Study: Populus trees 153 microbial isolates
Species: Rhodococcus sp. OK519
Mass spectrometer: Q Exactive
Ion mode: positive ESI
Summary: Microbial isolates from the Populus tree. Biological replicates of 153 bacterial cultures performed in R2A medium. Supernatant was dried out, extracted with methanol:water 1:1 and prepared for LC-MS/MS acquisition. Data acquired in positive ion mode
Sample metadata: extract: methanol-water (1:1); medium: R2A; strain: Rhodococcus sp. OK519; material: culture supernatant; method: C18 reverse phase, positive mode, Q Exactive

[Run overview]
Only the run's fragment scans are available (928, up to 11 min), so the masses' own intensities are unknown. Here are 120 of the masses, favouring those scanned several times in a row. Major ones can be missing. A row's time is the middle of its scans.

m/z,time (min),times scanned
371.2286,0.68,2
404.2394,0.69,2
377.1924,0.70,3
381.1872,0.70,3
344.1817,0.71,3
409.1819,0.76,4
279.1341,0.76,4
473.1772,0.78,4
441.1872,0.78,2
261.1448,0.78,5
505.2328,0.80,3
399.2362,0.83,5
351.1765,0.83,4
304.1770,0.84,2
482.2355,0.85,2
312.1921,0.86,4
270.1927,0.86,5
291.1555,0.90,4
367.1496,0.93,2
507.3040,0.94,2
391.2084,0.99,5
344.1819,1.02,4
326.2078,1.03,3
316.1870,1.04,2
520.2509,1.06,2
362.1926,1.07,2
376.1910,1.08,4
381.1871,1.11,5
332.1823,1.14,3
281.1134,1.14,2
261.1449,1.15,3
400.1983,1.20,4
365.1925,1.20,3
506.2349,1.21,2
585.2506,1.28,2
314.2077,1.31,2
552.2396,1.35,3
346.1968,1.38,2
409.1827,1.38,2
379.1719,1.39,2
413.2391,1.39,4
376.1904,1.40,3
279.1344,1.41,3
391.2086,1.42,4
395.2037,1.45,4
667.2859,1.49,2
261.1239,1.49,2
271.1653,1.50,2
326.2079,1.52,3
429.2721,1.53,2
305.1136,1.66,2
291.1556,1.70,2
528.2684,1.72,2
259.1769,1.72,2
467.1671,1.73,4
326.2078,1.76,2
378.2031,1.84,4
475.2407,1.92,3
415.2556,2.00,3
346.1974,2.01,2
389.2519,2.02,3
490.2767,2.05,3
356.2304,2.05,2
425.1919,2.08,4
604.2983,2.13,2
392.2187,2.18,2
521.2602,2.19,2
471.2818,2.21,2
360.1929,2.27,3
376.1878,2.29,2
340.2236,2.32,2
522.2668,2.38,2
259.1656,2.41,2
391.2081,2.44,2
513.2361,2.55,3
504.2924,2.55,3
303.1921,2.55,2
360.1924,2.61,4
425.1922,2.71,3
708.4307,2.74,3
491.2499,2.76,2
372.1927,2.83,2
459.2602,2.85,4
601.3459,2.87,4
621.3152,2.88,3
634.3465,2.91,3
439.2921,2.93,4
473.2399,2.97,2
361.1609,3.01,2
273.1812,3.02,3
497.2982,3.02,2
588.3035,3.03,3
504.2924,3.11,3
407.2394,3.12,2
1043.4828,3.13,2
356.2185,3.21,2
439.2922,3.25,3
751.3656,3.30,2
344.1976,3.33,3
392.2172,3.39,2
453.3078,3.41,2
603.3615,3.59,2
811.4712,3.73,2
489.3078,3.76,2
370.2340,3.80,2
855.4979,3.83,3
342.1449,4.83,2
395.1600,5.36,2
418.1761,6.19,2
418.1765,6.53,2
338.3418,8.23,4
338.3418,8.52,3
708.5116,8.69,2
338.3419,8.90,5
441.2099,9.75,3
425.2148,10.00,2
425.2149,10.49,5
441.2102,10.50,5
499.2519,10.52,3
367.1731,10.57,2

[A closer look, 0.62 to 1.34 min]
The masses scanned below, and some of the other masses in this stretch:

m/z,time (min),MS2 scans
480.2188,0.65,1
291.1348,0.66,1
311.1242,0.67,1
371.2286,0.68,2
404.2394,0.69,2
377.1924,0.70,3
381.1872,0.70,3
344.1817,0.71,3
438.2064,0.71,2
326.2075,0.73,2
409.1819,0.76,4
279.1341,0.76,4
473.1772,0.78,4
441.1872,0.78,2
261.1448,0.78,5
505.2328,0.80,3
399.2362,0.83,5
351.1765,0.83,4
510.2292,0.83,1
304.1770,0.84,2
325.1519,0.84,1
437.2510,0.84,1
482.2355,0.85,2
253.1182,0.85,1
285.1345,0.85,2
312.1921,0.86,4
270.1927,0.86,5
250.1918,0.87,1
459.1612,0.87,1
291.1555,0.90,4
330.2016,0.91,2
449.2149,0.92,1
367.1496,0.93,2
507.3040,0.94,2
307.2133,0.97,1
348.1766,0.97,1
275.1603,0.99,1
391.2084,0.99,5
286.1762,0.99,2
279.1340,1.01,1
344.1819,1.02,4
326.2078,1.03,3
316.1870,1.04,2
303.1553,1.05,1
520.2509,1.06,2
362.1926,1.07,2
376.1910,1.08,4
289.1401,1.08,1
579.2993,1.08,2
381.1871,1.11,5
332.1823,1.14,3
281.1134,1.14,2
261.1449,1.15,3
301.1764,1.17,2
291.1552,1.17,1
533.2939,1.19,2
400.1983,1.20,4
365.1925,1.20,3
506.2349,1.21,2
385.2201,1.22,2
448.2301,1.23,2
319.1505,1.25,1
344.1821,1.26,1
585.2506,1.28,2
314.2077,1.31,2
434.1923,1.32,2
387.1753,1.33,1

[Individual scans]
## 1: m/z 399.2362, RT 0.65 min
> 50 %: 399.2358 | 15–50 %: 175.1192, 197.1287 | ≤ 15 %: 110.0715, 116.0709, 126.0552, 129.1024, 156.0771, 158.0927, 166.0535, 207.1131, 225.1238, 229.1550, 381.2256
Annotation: C17H31N6O5+; most likely C17H30N6O5 as [M+H]+. No structure assigned. A better scan would help confirm this. Estimated probability 0.86.
Peaks: 399.2358: C17H31N6O5+ (precursor) | 381.2256: C17H29N6O4+ loss of H2O | 229.1550: C11H21N2O3+ loss of C6H10N4O2 | 225.1238: C11H17N2O3+ loss of C6H14N4O2 | 207.1131: C11H15N2O2+ loss of C6H16N4O3 | 197.1287: C10H17N2O2+ | 175.1192: C6H15N4O2+ | 166.0535: C11H6N2+• | 158.0927: C6H12N3O2+ | 156.0771: C6H10N3O2+ | 126.0552: C6H8NO2+ | 116.0709: C5H10NO2+ | 110.0715: C5H8N3+

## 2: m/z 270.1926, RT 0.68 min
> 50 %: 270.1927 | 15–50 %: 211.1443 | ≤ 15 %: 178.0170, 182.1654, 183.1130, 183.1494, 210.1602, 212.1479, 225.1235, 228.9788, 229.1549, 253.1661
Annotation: C12H24N5O2+; most likely C12H23N5O2 as [M+H]+. No structure assigned. Estimated probability 0.98.
Candidates for C12H23N5O2 [M+H]+, with the chance of each: cyclo(L-Leu-Arg), CC(C)CC1NC(=O)C(CCCNC(=N)N)NC1=O, p=0.42 | CCC(C)C1NC(=O)C(CCCNC(=N)N)NC1=O (in silico), p=0.04 | something else, p=0.54
Peaks: 270.1927: C12H24N5O2+ (precursor) | 253.1661: C12H21N4O2+ loss of NH3 | 211.1443: C11H19N2O2+ loss of CH5N3 | 183.1494: C10H19N2O+ loss of C2H5N3O

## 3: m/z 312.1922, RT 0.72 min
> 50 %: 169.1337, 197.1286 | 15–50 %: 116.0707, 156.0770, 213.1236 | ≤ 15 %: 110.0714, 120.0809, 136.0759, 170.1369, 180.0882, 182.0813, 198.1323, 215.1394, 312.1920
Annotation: [M+H]+ of C15H25N3O4; a weak lead is Pro-Val-Pro, CC(C)C(NC(=O)C1CCCN1)C(=O)N1CCCC1C(=O)O or something close to it. Estimated probability 0.52.
Candidates for C15H25N3O4 [M+H]+, with the chance of each: Pro-Val-Pro, CC(C)C(NC(=O)C1CCCN1)C(=O)N1CCCC1C(=O)O, p=0.42 | Val-pro-pro, CC(C)C(N)C(=O)N1CCCC1C(=O)N1CCCC1C(=O)O, p=0.11 | something else, p=0.47
Peaks: 312.1920: C15H26N3O4+ (precursor) | 215.1394: C10H19N2O3+ loss of C5H7NO | 213.1236: C10H17N2O3+ loss of C5H9NO | 197.1286: C10H17N2O2+ loss of C5H9NO2 | 169.1337: C9H17N2O+ loss of C6H9NO3 | 156.0770: C6H10N3O2+ loss of C9H16O2 | 136.0759: C8H10NO+ loss of C7H16N2O3 | 116.0707: C5H10NO2+ loss of C10H16N2O2 | 110.0714: C5H8N3+

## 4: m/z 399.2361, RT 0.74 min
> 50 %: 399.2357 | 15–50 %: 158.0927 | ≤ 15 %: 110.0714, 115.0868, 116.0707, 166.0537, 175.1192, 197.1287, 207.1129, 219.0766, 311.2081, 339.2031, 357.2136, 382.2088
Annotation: C17H31N6O5+; most likely C17H30N6O5 as [M+H]+. No structure assigned. A better scan would help confirm this. Estimated probability 0.89.
Peaks: 399.2357: C17H31N6O5+ (precursor) | 382.2088: C17H28N5O5+ loss of NH3 | 357.2136: C16H29N4O5+ loss of CH2N2 | 339.2031: C16H27N4O4+ loss of CH4N2O | 311.2081: C15H27N4O3+ loss of C2H4N2O2 | 219.0766: C11H11N2O3+ | 207.1129: C11H15N2O2+ loss of C6H16N4O3 | 197.1287: C10H17N2O2+ | 175.1192: C6H15N4O2+ | 166.0537: C11H6N2+• | 158.0927: C6H12N3O2+ | 116.0707: C5H10NO2+ | 115.0868: C5H11N2O+ | 110.0714: C5H8N3+

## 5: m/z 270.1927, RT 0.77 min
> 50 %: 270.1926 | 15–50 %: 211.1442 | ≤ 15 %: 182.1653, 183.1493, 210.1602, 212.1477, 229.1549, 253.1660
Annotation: C12H24N5O2+; most likely C12H23N5O2 as [M+H]+. No structure assigned. Estimated probability 0.99.
Candidates for C12H23N5O2 [M+H]+, with the chance of each: cyclo(L-Leu-Arg), CC(C)CC1NC(=O)C(CCCNC(=N)N)NC1=O, p=0.42 | CCC(C)C1NC(=O)C(CCCNC(=N)N)NC1=O (in silico), p=0.04 | something else, p=0.54
Peaks: 270.1926: C12H24N5O2+ (precursor) | 253.1660: C12H21N4O2+ loss of NH3 | 211.1442: C11H19N2O2+ loss of CH5N3 | 210.1602: C11H20N3O+ loss of CH4N2O | 183.1493: C10H19N2O+ loss of C2H5N3O

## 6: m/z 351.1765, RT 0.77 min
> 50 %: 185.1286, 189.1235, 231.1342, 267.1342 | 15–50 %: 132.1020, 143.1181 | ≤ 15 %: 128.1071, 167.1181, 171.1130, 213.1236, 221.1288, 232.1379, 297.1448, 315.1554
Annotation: C14H27N2O8+; most likely C14H26N2O8 as [M+H]+. No structure assigned. Estimated probability 0.96.
Peaks: 315.1554: C14H23N2O6+ loss of 2 H2O | 297.1448: C14H21N2O5+ loss of 3 H2O | 267.1342: C13H19N2O4+ | 231.1342: C10H19N2O4+ loss of C4H8O4 | 221.1288: C12H17N2O2+ | 213.1236: C10H17N2O3+ loss of C4H10O5 | 189.1235: C8H17N2O3+ loss of C6H10O5 | 185.1286: C9H17N2O2+ loss of C5H10O6 | 171.1130: C8H15N2O2+ loss of C6H12O6 | 167.1181: C9H15N2O+ loss of C5H12O7 | 143.1181: C7H15N2O+ | 132.1020: C6H14NO2+ | 128.1071: C7H14NO+

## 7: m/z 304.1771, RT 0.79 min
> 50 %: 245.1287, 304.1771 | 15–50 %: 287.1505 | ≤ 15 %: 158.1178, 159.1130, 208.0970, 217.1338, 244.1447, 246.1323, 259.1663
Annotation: [M+H]+ of C15H21N5O2; a weak lead is N=C(N)NCCCC1NC(=O)C(Cc2ccccc2)NC1=O or something close to it. Estimated probability 0.65. Likely class: Carboxylic acids and derivatives.
Peaks: 304.1771: C15H22N5O2+ (precursor) | 287.1505: C15H19N4O2+ loss of NH3 | 245.1287: C14H17N2O2+ loss of CH5N3 | 244.1447: C14H18N3O+ loss of CH4N2O | 217.1338: C13H17N2O+ loss of C2H5N3O | 159.1130: C7H15N2O2+ loss of C8H7N3 | 158.1178: C8H16NO2+ loss of C7H6N4

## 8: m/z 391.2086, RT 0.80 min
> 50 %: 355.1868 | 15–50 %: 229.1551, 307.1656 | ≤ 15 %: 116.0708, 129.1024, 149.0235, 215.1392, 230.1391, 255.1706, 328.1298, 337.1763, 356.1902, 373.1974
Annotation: Ion formula probably C17H31N2O8+. Estimated probability 0.76.
Peaks: 373.1974: C17H29N2O7+ loss of H2O | 355.1868: C17H27N2O6+ loss of 2 H2O | 337.1763: C17H25N2O5+ loss of 3 H2O | 307.1656: C16H23N2O4+ | 255.1706: C13H23N2O3+ loss of C4H8O5 | 230.1391: C11H20NO4+ loss of C6H11NO4 | 229.1551: C11H21N2O3+ loss of C6H10O5 | 149.0235: C8H5O3+ | 116.0708: C5H10NO2+

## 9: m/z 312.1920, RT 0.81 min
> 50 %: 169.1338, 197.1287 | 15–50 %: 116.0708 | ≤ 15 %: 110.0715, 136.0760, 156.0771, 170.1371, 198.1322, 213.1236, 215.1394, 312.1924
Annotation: [M+H]+ of C15H25N3O4; a weak lead is Pro-Val-Pro, CC(C)C(NC(=O)C1CCCN1)C(=O)N1CCCC1C(=O)O or something close to it. Estimated probability 0.52.
Candidates for C15H25N3O4 [M+H]+, with the chance of each: Pro-Val-Pro, CC(C)C(NC(=O)C1CCCN1)C(=O)N1CCCC1C(=O)O, p=0.42 | Val-pro-pro, CC(C)C(N)C(=O)N1CCCC1C(=O)N1CCCC1C(=O)O, p=0.11 | something else, p=0.47
Peaks: 312.1924: C15H26N3O4+ (precursor) | 215.1394: C10H19N2O3+ loss of C5H7NO | 213.1236: C10H17N2O3+ loss of C5H9NO | 197.1287: C10H17N2O2+ loss of C5H9NO2 | 169.1338: C9H17N2O+ loss of C6H9NO3 | 156.0771: C6H10N3O2+ loss of C9H16O2 | 116.0708: C5H10NO2+ loss of C10H16N2O2

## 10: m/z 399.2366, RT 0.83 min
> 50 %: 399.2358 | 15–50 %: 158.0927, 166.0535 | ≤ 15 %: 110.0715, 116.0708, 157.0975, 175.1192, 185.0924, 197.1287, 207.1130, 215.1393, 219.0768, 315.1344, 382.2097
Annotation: C17H31N6O5+; most likely C17H30N6O5 as [M+H]+. No structure assigned. A better scan would help confirm this. Estimated probability 0.87.
Peaks: 399.2358: C17H31N6O5+ (precursor) | 382.2097: C17H28N5O5+ loss of NH3 | 219.0768: C11H11N2O3+ | 215.1393: C10H19N2O3+ loss of C7H12N4O2 | 207.1130: C11H15N2O2+ loss of C6H16N4O3 | 197.1287: C10H17N2O2+ | 185.0924: C8H13N2O3+ | 175.1192: C6H15N4O2+ | 166.0535: C11H6N2+• | 158.0927: C6H12N3O2+ | 157.0975: C7H13N2O2+ | 116.0708: C5H10NO2+ | 110.0715: C5H8N3+

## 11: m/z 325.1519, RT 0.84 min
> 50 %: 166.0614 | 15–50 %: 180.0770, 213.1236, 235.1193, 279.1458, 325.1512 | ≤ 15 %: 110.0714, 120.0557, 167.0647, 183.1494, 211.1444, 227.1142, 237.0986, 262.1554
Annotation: Losses from the precursor: CH2O2 to 279.1458. Formula candidates: C14H21N4O5+ 0.59. Top candidate: [M+H]+ of C14H20N4O5. Under C14H21N4O5+: fragments: 279.1458 C13H19N4O3+, 237.0986 C10H13N4O3+, 235.1193 C11H15N4O2+, 227.1142 C9H15N4O3+, 213.1236 C10H17N2O3+, 211.1444 C11H19N2O2+, 183.1494 C10H19N2O+, 180.0770 C8H10N3O2+, 166.0614 C7H8N3O2+, 120.0557 C6H6N3+, 110.0714 C5H8N3+. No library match.

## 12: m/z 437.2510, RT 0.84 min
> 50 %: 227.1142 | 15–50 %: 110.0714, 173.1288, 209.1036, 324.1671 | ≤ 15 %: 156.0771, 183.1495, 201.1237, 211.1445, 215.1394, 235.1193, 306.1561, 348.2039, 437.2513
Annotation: C20H33N6O5+; most likely C20H32N6O5 as [M+H]+. No structure assigned. Estimated probability 0.99. Likely class: Polypeptides.
Peaks: 437.2513: C20H33N6O5+ (precursor) | 348.2039: C17H26N5O3+ loss of C3H7NO2 | 324.1671: C14H22N5O4+ loss of C6H11NO | 306.1561: C14H20N5O3+ loss of C6H13NO2 | 235.1193: C11H15N4O2+ | 227.1142: C9H15N4O3+ | 215.1394: C10H19N2O3+ | 211.1445: C11H19N2O2+ | 209.1036: C9H13N4O2+ | 201.1237: C9H17N2O3+ | 183.1495: C10H19N2O+ | 173.1288: C8H17N2O2+ | 156.0771: C6H10N3O2+ | 110.0714: C5H8N3+

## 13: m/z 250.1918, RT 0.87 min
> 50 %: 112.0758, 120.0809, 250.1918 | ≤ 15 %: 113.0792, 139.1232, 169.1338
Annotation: The ion is C14H24N3O+. Estimated probability 0.96.
Peaks: 250.1918: C14H24N3O+ (precursor) | 169.1338: C9H17N2O+ loss of C5H7N | 112.0758: C6H10NO+ loss of C8H14N2

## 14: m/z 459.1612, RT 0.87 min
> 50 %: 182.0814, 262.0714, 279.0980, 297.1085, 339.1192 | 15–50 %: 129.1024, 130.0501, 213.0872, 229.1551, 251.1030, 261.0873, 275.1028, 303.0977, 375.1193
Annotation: C19H27N2O11+; most likely C19H26N2O11 as [M+H]+. No structure assigned. Estimated probability 0.97.
Peaks: 375.1193: C18H19N2O7+ | 339.1192: C15H19N2O7+ loss of C4H8O4 | 297.1085: C13H17N2O6+ loss of C6H10O5 | 279.0980: C13H15N2O5+ loss of C6H12O6 | 275.1028: C14H15N2O4+ loss of C5H12O7 | 262.0714: C13H12NO5+ loss of C6H15NO6 | 261.0873: C13H13N2O4+ loss of C6H14O7 | 251.1030: C12H15N2O4+ | 229.1551: C11H21N2O3+ | 213.0872: C9H13N2O4+ | 182.0814: C9H12NO3+ | 130.0501: C5H8NO3+

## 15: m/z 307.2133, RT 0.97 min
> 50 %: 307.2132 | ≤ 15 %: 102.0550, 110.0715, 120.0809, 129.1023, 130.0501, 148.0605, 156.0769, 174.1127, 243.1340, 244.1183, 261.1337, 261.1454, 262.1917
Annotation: Losses from the precursor: CH3NO to 262.1917. Fragments with one fitting formula: 156.0769 C6H10N3O2+, 110.0715 C5H8N3+, 102.0550 C4H8NO2+. Often a marker: 110.0715 (histidine immonium); isomers are possible. No formula scored well. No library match.

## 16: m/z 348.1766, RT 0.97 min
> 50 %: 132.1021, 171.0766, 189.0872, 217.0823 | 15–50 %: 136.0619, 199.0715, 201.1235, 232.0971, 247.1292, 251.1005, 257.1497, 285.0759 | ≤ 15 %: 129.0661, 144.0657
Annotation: C14H26N3O7+; most likely C14H25N3O7 as [M+H]+. No structure assigned. Estimated probability 0.99.
Peaks: 257.1497: C12H21N2O4+ loss of C2H5NO3 | 247.1292: C10H19N2O5+ loss of C4H7NO2 | 232.0971: C13H14NO3+ | 217.0823: C8H13N2O5+ loss of C6H13NO2 | 201.1235: C9H17N2O3+ loss of C5H9NO4 | 199.0715: C8H11N2O4+ loss of C6H15NO3 | 189.0872: C7H13N2O4+ loss of C7H13NO3 | 171.0766: C7H11N2O3+ loss of C7H15NO4 | 144.0657: C6H10NO3+ | 132.1021: C6H14NO2+ | 129.0661: C5H9N2O2+

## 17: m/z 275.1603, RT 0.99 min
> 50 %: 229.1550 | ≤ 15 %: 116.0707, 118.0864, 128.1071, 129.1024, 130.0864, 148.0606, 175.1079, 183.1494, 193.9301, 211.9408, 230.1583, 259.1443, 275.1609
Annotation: C12H23N2O5+; most likely C12H22N2O5 as [M+H]+. No structure assigned. Estimated probability 0.95.
Peaks: 275.1609: C12H23N2O5+ (precursor) | 229.1550: C11H21N2O3+ loss of CH2O2 | 183.1494: C10H19N2O+ loss of C2H4O4 | 175.1079: C7H15N2O3+ loss of C5H8O2 | 148.0606: C5H10NO4+ loss of C7H13NO | 130.0864: C6H12NO2+ loss of C6H11NO3 | 128.1071: C7H14NO+ loss of C5H9NO4 | 118.0864: C5H12NO2+ loss of C7H11NO3 | 116.0707: C5H10NO2+ loss of C7H13NO3

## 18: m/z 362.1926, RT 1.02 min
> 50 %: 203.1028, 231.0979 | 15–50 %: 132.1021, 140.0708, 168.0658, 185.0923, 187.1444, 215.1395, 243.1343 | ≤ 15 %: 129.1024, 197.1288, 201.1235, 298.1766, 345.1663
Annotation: C15H28N3O7+; most likely C15H27N3O7 as [M+H]+. No structure assigned. Estimated probability 0.97.
Peaks: 345.1663: C15H25N2O7+ loss of NH3 | 298.1766: C14H24N3O4+ loss of CH2O2 + H2O | 243.1343: C11H19N2O4+ loss of C4H9NO3 | 231.0979: C9H15N2O5+ loss of C6H13NO2 | 215.1395: C10H19N2O3+ loss of C5H9NO4 | 203.1028: C8H15N2O4+ loss of C7H13NO3 | 201.1235: C9H17N2O3+ loss of C6H11NO4 | 197.1288: C10H17N2O2+ loss of C5H11NO5 | 187.1444: C9H19N2O2+ loss of C6H9NO5 | 185.0923: C8H13N2O3+ loss of C7H15NO4 | 168.0658: C8H10NO3+ loss of C7H18N2O4 | 140.0708: C7H10NO2+ | 132.1021: C6H14NO2+

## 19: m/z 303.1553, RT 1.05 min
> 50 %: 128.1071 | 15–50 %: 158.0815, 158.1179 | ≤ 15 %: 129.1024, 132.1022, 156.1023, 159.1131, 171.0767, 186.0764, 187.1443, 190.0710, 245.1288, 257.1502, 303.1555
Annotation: The ion is C13H23N2O6+. Estimated probability 1.00.
Peaks: 303.1555: C13H23N2O6+ (precursor) | 257.1502: C12H21N2O4+ loss of CH2O2 | 190.0710: C7H12NO5+ loss of C6H11NO | 187.1443: C9H19N2O2+ loss of C4H4O4 | 186.0764: C8H12NO4+ loss of C5H11NO2 | 171.0767: C7H11N2O3+ loss of C6H12O3 | 159.1131: C7H15N2O2+ loss of C6H8O4 | 158.1179: C8H16NO2+ loss of C5H7NO4 | 158.0815: C7H12NO3+ loss of C6H11NO3 | 156.1023: C8H14NO2+ loss of C5H9NO4 | 132.1022: C6H14NO2+ loss of C7H9NO4 | 128.1071: C7H14NO+ loss of C6H9NO5

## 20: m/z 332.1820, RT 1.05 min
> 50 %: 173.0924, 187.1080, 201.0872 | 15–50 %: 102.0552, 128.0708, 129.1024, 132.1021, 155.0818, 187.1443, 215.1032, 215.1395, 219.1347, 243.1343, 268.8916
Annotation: C14H26N3O6+; most likely C14H25N3O6 as [M+H]+. No structure assigned. Estimated probability 0.97.
Peaks: 243.1343: C11H19N2O4+ loss of C3H7NO2 | 219.1347: C9H19N2O4+ loss of C5H7NO2 | 215.1395: C10H19N2O3+ loss of C4H7NO3 | 215.1032: C9H15N2O4+ loss of C5H11NO2 | 201.0872: C8H13N2O4+ loss of C6H13NO2 | 187.1443: C9H19N2O2+ loss of C5H7NO4 | 187.1080: C8H15N2O3+ loss of C6H11NO3 | 173.0924: C7H13N2O3+ loss of C7H13NO3 | 155.0818: C7H11N2O2+ loss of C7H15NO4 | 132.1021: C6H14NO2+ | 128.0708: C6H10NO2+ | 102.0552: C4H8NO2+

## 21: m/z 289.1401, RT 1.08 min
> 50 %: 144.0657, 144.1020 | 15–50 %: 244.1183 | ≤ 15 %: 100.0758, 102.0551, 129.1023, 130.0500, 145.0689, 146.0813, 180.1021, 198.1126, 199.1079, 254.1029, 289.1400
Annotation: C12H21N2O6+; most likely C12H20N2O6 as [M+H]+. No structure assigned. Estimated probability 0.81.
Peaks: 289.1400: C12H21N2O6+ (precursor) | 244.1183: C11H18NO5+ loss of CH3NO | 199.1079: C9H15N2O3+ loss of C3H6O3 | 198.1126: C10H16NO3+ loss of C2H5NO3 | 180.1021: C10H14NO2+ loss of C2H7NO4 | 146.0813: C6H12NO3+ loss of C6H9NO3 | 144.1020: C7H14NO2+ loss of C5H7NO4 | 144.0657: C6H10NO3+ loss of C6H11NO3 | 102.0551: C4H8NO2+ loss of C8H13NO4 | 100.0758: C5H10NO+ loss of C7H11NO5

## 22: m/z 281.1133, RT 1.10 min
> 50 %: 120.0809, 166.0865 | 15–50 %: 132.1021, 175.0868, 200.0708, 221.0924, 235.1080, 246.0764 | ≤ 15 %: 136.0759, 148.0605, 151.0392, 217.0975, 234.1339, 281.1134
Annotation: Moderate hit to Asp-Phe, C(C(=O)O)C(N)C(O)=NC(Cc1ccccc1)C(=O)O; C13H16N2O5 as [M+H]+. The formula is firmer than the structure.
Peaks: 281.1134: C13H17N2O5+ (precursor) | 246.0764: C13H12NO4+ loss of H2O + NH3 | 235.1080: C12H15N2O3+ loss of CH2O2 | 221.0924: C11H13N2O3+ loss of C2H4O2 | 217.0975: C12H13N2O2+ loss of CH2O2 + H2O | 200.0708: C12H10NO2+ | 175.0868: C10H11N2O+ loss of C3H6O4 | 166.0865: C9H12NO2+ loss of C4H5NO3

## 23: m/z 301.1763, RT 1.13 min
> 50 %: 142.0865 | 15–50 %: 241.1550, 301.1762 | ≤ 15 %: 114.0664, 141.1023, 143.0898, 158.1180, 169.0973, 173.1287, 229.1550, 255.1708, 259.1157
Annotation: C14H25N2O5+; most likely C14H24N2O5 as [M+H]+. No structure assigned. Estimated probability 0.94.
Candidates for C14H24N2O5 [M+H]+, with the chance of each: CC(C)CC(NC(C)C(=O)N1CCCC1C(=O)O)C(=O)O, p=0.13 | something else, p=0.87
Peaks: 301.1762: C14H25N2O5+ (precursor) | 241.1550: C12H21N2O3+ loss of C2H4O2 | 229.1550: C11H21N2O3+ loss of C3H4O2 | 173.1287: C8H17N2O2+ loss of C6H8O3 | 169.0973: C8H13N2O2+ loss of C6H12O3 | 142.0865: C7H12NO2+ loss of C7H13NO3 | 141.1023: C7H13N2O+ loss of C7H12O4

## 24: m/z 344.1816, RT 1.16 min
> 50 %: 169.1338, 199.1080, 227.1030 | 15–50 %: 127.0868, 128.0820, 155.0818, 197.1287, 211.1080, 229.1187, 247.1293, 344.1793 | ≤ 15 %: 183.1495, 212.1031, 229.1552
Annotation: The ion is C15H26N3O6+. Estimated probability 1.00.
Peaks: 344.1793: C15H26N3O6+ (precursor) | 247.1293: C10H19N2O5+ loss of C5H7NO | 229.1552: C11H21N2O3+ loss of C4H5NO3 | 229.1187: C10H17N2O4+ loss of C5H9NO2 | 227.1030: C10H15N2O4+ loss of C5H11NO2 | 212.1031: C9H14N3O3+ loss of C6H12O3 | 211.1080: C10H15N2O3+ loss of C5H11NO3 | 199.1080: C9H15N2O3+ loss of C6H11NO3 | 197.1287: C10H17N2O2+ loss of C5H9NO4 | 183.1495: C10H19N2O+ loss of C5H7NO5 | 169.1338: C9H17N2O+ loss of C6H9NO5 | 155.0818: C7H11N2O2+ loss of C8H15NO4 | 128.0820: C5H10N3O+ | 127.0868: C6H11N2O+

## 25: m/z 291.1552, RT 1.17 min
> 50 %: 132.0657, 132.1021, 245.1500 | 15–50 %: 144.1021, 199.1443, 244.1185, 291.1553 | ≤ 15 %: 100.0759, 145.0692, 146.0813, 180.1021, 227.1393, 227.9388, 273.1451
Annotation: C12H23N2O6+; most likely C12H22N2O6 as [M+H]+. No structure assigned. Estimated probability 1.00. Likely class: Carboxylic acids and derivatives.
Peaks: 291.1553: C12H23N2O6+ (precursor) | 273.1451: C12H21N2O5+ loss of H2O | 245.1500: C11H21N2O4+ loss of CH2O2 | 244.1185: C11H18NO5+ loss of CH5NO | 227.1393: C11H19N2O3+ loss of CH2O2 + H2O | 199.1443: C10H19N2O2+ loss of C2H4O4 | 180.1021: C10H14NO2+ | 146.0813: C6H12NO3+ loss of C6H11NO3 | 144.1021: C7H14NO2+ loss of C5H9NO4 | 132.1021: C6H14NO2+ loss of C6H9NO4 | 132.0657: C5H10NO3+ loss of C7H13NO3 | 100.0759: C5H10NO+ loss of C7H13NO5

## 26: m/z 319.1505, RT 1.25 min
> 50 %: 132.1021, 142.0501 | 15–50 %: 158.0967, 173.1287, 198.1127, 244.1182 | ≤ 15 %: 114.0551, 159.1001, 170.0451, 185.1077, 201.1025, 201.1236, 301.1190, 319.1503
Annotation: C13H23N2O7+; most likely C13H22N2O7 as [M+H]+. No structure assigned. Estimated probability 0.95.
Peaks: 319.1503: C13H23N2O7+ (precursor) | 244.1182: C11H18NO5+ loss of C2H5NO2 | 201.1236: C9H17N2O3+ loss of C4H6O4 | 201.1025: C12H13N2O+ | 198.1127: C10H16NO3+ loss of C3H7NO4 | 185.1077: C12H13N2+ | 173.1287: C8H17N2O2+ loss of C5H6O5 | 170.0451: C7H8NO4+ loss of C6H15NO3 | 158.0967: C11H12N+ | 142.0501: C6H8NO3+ loss of C7H15NO4 | 132.1021: C6H14NO2+ loss of C7H9NO5 | 114.0551: C5H8NO2+

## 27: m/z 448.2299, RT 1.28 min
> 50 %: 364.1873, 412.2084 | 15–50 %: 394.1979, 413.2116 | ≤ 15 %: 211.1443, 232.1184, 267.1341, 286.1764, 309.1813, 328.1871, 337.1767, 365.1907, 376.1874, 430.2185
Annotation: C19H34N3O9+; most likely C19H33N3O9 as [M+H]+. No structure assigned. Estimated probability 0.96.
Peaks: 430.2185: C19H32N3O8+ loss of H2O | 412.2084: C19H30N3O7+ loss of 2 H2O | 394.1979: C19H28N3O6+ loss of 3 H2O | 376.1874: C19H26N3O5+ | 364.1873: C18H26N3O5+ | 337.1767: C17H25N2O5+ | 328.1871: C15H26N3O5+ loss of C4H8O4 | 309.1813: C16H25N2O4+ loss of C3H9NO5 | 286.1764: C13H24N3O4+ loss of C6H10O5 | 267.1341: C13H19N2O4+ loss of C6H15NO5 | 232.1184: C10H18NO5+ | 211.1443: C11H19N2O2+

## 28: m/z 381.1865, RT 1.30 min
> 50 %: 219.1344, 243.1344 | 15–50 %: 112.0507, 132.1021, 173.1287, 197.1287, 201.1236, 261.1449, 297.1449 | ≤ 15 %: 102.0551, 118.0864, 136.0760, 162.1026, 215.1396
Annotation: C15H29N2O9+; most likely C15H28N2O9 as [M+H]+. No structure assigned. Estimated probability 0.88.
Peaks: 297.1449: C14H21N2O5+ | 261.1449: C11H21N2O5+ loss of C4H8O4 | 243.1344: C11H19N2O4+ loss of C4H10O5 | 219.1344: C9H19N2O4+ loss of C6H10O5 | 215.1396: C10H19N2O3+ loss of C5H10O6 | 201.1236: C9H17N2O3+ loss of C6H12O6 | 197.1287: C10H17N2O2+ loss of C5H12O7 | 173.1287: C8H17N2O2+ | 136.0760: C8H10NO+ | 132.1021: C6H14NO2+ | 118.0864: C5H12NO2+ | 102.0551: C4H8NO2+

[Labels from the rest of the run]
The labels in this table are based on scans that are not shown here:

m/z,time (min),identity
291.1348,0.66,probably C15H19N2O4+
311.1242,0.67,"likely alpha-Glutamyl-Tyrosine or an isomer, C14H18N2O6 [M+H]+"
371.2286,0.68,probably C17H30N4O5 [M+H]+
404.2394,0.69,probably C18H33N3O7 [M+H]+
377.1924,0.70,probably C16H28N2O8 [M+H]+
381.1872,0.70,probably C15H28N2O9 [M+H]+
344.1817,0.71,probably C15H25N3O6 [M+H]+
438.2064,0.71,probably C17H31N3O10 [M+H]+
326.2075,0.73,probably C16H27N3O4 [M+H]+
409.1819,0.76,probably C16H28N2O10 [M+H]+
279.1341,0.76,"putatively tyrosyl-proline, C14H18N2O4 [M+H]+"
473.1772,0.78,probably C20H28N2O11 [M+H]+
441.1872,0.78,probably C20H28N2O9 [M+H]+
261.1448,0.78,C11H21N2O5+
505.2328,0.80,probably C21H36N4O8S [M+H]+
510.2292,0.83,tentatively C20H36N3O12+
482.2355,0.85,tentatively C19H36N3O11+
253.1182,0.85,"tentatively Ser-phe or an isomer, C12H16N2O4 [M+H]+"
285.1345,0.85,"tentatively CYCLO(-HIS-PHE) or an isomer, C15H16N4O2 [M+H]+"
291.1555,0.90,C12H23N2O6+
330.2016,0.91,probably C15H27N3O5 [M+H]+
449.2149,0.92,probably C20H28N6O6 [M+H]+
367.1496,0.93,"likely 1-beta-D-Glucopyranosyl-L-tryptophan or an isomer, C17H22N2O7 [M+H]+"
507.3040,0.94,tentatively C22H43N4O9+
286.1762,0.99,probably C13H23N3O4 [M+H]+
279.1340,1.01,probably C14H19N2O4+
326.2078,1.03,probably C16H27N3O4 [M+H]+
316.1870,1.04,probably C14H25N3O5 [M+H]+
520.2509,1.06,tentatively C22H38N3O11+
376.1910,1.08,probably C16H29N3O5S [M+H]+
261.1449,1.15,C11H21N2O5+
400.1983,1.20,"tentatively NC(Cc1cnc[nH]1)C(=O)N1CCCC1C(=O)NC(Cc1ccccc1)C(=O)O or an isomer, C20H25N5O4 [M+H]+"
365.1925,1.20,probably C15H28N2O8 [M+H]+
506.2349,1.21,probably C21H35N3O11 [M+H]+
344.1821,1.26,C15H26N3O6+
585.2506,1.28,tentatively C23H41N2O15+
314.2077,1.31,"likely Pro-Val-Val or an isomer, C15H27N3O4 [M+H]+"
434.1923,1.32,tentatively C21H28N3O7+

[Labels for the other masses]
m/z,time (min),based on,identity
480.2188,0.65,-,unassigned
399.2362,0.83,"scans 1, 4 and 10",probably C17H30N6O5 [M+H]+
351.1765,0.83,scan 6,probably C14H26N2O8 [M+H]+
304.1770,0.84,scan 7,"tentatively N=C(N)NCCCC1NC(=O)C(Cc2ccccc2)NC1=O or an isomer, C15H21N5O2 [M+H]+"
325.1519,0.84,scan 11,unassigned
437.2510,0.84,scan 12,probably C20H32N6O5 [M+H]+
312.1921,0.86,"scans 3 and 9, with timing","tentatively Pro-Val-Pro or an isomer, C15H25N3O4 [M+H]+, though it may just be [M+H-H2O]+ of the molecule that gives 330.2016 (C15H27N3O5)"
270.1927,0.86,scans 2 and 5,probably C12H23N5O2 [M+H]+
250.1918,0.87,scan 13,C14H24N3O+
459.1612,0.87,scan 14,probably C19H26N2O11 [M+H]+
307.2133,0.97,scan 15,unassigned
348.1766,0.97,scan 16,probably C14H25N3O7 [M+H]+
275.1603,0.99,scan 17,probably C12H22N2O5 [M+H]+
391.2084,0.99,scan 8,tentatively C17H31N2O8+
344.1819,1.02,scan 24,C15H26N3O6+
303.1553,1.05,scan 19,C13H23N2O6+
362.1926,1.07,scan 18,probably C15H27N3O7 [M+H]+
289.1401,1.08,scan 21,probably C12H20N2O6 [M+H]+
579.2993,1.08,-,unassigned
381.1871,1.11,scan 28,probably C15H28N2O9 [M+H]+
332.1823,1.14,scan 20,probably C14H25N3O6 [M+H]+
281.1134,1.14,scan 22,"tentatively Asp-Phe or an isomer, C13H16N2O5 [M+H]+"
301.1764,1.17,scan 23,probably C14H24N2O5 [M+H]+
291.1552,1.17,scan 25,probably C12H22N2O6 [M+H]+
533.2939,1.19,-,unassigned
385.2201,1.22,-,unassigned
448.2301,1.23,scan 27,probably C19H33N3O9 [M+H]+
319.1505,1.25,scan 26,probably C13H22N2O7 [M+H]+
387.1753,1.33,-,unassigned